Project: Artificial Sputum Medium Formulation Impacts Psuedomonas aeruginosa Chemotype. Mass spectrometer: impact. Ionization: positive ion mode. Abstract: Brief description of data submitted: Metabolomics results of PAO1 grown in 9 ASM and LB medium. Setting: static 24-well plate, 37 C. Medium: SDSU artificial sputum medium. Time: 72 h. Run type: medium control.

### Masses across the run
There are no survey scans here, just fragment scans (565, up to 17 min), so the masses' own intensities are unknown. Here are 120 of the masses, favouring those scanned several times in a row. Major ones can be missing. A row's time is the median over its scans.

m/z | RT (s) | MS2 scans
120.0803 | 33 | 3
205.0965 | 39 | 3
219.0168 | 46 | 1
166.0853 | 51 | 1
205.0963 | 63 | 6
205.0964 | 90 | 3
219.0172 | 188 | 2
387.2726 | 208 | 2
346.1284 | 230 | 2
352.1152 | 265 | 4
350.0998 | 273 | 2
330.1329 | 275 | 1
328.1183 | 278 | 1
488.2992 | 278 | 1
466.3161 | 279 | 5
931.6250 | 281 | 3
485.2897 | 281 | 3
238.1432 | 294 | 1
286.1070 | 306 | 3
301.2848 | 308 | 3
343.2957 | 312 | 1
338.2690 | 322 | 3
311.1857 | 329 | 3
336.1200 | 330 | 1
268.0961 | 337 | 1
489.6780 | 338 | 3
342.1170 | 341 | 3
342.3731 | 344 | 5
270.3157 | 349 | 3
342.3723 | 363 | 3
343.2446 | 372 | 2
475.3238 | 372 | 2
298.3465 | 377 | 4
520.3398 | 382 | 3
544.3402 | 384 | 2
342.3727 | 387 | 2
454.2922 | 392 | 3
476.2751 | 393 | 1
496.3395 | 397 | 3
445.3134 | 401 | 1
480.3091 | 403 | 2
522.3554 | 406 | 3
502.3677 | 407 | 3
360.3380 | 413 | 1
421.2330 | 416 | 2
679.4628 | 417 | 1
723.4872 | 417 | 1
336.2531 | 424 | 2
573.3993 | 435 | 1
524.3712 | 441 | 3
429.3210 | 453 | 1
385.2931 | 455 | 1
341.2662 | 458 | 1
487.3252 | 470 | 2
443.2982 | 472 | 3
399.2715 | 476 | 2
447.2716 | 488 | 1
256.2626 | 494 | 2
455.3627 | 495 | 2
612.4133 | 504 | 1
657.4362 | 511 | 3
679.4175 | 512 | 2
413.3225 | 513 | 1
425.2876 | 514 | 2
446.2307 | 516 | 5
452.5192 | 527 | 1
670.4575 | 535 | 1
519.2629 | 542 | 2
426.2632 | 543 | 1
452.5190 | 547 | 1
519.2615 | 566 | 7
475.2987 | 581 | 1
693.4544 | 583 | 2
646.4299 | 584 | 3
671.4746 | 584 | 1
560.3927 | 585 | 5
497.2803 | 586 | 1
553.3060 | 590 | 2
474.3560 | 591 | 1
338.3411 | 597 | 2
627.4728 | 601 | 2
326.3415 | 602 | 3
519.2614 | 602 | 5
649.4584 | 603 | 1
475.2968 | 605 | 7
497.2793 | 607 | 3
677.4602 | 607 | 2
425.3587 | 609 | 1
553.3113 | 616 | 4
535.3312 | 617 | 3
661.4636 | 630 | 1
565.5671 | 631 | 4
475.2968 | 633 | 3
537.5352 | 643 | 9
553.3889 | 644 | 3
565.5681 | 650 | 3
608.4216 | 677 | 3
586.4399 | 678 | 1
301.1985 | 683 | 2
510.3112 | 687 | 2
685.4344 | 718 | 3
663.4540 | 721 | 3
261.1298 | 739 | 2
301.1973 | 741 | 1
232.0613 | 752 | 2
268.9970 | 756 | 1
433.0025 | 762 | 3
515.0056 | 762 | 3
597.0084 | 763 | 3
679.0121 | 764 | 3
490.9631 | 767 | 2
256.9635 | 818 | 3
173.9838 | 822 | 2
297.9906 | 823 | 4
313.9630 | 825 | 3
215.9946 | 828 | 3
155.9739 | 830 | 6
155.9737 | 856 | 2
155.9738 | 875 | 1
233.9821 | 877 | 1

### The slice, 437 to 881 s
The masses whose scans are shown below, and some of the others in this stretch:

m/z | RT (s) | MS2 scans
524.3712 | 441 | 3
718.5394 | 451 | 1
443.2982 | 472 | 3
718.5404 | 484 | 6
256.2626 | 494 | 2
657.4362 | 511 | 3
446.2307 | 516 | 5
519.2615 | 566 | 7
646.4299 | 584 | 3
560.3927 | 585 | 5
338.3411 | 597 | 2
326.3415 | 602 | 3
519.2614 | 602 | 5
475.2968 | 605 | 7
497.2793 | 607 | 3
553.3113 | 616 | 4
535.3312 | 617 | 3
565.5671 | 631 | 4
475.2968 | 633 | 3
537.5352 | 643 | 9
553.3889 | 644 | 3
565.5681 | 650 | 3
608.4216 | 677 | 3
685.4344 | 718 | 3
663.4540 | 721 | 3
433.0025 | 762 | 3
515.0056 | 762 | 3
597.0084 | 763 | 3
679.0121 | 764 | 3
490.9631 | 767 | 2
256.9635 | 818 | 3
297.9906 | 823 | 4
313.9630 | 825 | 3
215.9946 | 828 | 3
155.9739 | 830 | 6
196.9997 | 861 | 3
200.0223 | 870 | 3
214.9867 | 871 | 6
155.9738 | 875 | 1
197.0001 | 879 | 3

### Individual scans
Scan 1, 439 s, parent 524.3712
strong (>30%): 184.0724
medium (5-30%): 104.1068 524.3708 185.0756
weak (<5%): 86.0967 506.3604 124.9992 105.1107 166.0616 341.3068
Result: Fragments are those of a lysophosphatidylcholine. Mass fits LPC 18:0, C26H54NO7P, as [M+H]+.
Fragment ions: 86.0967 C5H12N+; 104.1068 C5H14NO+; 124.9992 C2H6O4P+; 184.0724 C5H15NO4P+; 506.3604 C26H53NO6P+ (H2O lost); 524.3708 precursor

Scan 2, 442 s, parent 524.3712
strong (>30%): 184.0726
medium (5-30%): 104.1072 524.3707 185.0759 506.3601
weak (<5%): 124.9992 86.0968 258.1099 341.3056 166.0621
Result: LPC 18:0, C26H54NO7P, [M+H]+; lysophosphatidylcholine by its class-specific fragments.
Fragment ions: 104.1072 C5H14NO+; 124.9992 C2H6O4P+; 184.0726 C5H15NO4P+; 506.3601 C26H53NO6P+ (H2O lost); 524.3707 precursor

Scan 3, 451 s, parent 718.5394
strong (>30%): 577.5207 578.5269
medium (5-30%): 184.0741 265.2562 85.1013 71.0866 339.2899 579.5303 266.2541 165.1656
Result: Composition C39H77NO8P+; not identified further. Likely class: Glycerophospholipids.
Fragment ions: 71.0866 C5H11+; 85.1013 C6H13+; 339.2899 C21H39O3+; 577.5207 C37H69O4+ (C2H8NO4P lost)

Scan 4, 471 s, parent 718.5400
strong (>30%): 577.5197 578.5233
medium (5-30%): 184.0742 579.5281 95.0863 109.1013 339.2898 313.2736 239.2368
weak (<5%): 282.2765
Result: Composition C39H77NO8P+; not identified further. Likely class: Glycerophospholipids.
Fragment ions: 95.0863 C7H11+; 109.1013 C8H13+; 239.2368 C16H31O+; 282.2765 C18H36NO+; 313.2736 C19H37O3+; 339.2898 C21H39O3+; 577.5197 C37H69O4+ (C2H8NO4P lost)

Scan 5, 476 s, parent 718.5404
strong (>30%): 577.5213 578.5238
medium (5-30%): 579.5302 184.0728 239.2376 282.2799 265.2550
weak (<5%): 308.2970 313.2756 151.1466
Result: Composition C39H77NO8P+; not identified further. Likely class: Glycerophospholipids.
Fragment ions: 184.0728 C5H15NO4P+; 239.2376 C16H31O+; 282.2799 C18H36NO+; 577.5213 C37H69O4+ (C2H8NO4P lost); 579.5302 C37H71O4+ (C2H6NO4P lost)

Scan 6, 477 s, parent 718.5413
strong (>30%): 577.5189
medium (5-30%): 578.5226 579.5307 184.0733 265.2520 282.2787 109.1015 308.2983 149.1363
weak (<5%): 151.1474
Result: Composition C39H77NO8P+; not identified further. Likely class: Glycerophospholipids.
Fragment ions: 109.1015 C8H13+; 184.0733 C5H15NO4P+; 265.2520 C18H33O+; 282.2787 C18H36NO+; 577.5189 C37H69O4+ (C2H8NO4P lost); 579.5307 C37H71O4+ (C2H6NO4P lost)

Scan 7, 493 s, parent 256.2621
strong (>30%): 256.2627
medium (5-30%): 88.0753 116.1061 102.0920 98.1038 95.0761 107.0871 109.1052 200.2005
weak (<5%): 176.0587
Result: Likely formula C16H33NO ([M+H]+, ion C16H34NO+).
Candidates for C16H33NO [M+H]+, with the chance of each: Palmitamide, CCCCCCCCCCCCCCCC(N)=O, p=0.29; not listed, p=0.71
Fragment ions: 88.0753 C4H10NO+ (C12H24 lost); 102.0920 C5H12NO+ (C11H22 lost); 116.1061 C6H14NO+ (C10H20 lost); 200.2005 C12H26NO+ (C4H8 lost); 256.2627 precursor

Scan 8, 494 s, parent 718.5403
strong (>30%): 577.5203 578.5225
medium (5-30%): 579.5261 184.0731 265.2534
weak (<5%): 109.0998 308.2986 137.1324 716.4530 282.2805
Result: Composition C39H77NO8P+; not identified further. Likely class: Glycerophospholipids.
Fragment ions: 109.0998 C8H13+; 184.0731 C5H15NO4P+; 265.2534 C18H33O+; 577.5203 C37H69O4+ (C2H8NO4P lost)

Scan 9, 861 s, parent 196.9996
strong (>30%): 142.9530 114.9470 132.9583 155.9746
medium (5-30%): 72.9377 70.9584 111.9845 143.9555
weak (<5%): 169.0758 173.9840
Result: Reads as inorganic or metal-containing ion.

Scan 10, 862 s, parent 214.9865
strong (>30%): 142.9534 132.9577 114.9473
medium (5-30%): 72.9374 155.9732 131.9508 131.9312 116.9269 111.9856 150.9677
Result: Reads as inorganic or metal-containing ion.

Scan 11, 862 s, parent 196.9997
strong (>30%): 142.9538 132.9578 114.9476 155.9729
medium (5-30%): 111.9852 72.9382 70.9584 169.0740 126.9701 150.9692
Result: Reads as inorganic or metal-containing ion.

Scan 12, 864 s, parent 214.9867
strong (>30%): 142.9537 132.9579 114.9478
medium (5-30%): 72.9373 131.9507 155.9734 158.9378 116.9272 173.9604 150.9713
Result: Reads as inorganic or metal-containing ion.

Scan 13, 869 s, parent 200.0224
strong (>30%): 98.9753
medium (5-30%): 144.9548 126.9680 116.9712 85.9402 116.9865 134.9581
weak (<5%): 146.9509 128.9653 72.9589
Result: Reads as inorganic or metal-containing ion.

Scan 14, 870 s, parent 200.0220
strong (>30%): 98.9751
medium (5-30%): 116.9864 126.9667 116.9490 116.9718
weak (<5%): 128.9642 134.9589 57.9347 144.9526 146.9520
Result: Reads as inorganic or metal-containing ion.

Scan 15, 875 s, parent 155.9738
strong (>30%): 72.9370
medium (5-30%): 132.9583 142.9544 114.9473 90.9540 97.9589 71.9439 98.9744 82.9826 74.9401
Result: Reads as inorganic or metal-containing ion.

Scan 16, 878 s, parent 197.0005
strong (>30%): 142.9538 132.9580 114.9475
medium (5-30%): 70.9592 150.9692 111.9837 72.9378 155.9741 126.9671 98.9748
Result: Reads as inorganic or metal-containing ion.

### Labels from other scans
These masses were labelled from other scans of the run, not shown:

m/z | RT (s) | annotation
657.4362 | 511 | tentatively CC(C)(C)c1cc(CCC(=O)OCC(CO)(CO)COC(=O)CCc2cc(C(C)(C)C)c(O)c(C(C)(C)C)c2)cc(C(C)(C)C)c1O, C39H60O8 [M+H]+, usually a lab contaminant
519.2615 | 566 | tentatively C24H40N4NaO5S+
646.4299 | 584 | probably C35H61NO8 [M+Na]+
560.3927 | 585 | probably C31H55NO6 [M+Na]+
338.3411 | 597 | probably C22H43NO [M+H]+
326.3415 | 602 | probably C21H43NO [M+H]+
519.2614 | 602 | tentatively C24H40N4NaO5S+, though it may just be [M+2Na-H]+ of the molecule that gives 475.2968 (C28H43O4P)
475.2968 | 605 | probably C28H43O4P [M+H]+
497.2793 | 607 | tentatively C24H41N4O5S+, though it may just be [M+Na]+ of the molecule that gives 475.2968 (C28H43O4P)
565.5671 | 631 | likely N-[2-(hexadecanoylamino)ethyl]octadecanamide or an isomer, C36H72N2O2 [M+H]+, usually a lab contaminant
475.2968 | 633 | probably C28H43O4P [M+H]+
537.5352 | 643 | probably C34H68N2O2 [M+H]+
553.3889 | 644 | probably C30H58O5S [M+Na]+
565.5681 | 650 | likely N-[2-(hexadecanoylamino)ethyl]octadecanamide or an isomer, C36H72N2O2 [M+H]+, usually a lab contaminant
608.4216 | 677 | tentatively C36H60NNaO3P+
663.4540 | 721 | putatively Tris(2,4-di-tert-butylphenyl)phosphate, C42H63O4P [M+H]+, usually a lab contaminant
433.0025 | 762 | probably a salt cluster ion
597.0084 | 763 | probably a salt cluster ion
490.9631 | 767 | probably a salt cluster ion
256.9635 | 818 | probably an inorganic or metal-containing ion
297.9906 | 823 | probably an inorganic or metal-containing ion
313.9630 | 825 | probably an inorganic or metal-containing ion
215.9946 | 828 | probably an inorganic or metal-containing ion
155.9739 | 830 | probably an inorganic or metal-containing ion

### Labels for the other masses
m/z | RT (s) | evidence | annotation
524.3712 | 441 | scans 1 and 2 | LPC 18:0, C26H54NO7P [M+H]+
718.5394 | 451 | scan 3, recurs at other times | C39H77NO8P+ (perhaps background, or a peak's tail)
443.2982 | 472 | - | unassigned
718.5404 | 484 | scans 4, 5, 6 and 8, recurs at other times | C39H77NO8P+ (perhaps background, or a peak's tail)
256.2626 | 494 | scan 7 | probably C16H33NO [M+H]+
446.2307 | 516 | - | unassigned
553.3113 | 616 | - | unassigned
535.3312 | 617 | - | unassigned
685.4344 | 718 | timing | probably [M+Na]+ of the molecule that gives 663.4540 (putatively Tris(2,4-di-tert-butylphenyl)phosphate), usually a lab contaminant
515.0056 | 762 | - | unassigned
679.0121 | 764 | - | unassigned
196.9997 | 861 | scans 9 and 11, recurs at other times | probably an inorganic or metal-containing ion (perhaps background, or a peak's tail)
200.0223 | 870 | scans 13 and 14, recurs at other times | probably an inorganic or metal-containing ion (perhaps background, or a peak's tail)
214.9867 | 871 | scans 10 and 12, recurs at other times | probably an inorganic or metal-containing ion (perhaps background, or a peak's tail)
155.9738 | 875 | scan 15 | probably an inorganic or metal-containing ion
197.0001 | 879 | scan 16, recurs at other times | probably an inorganic or metal-containing ion (perhaps background, or a peak's tail)

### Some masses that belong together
- At 721 s, 2 masses probably come from one molecule, putatively Tris(2,4-di-tert-butylphenyl)phosphate (C42H63O4P), usually a lab contaminant: 663.4540 [M+H]+ and 685.4344 [M+Na]+.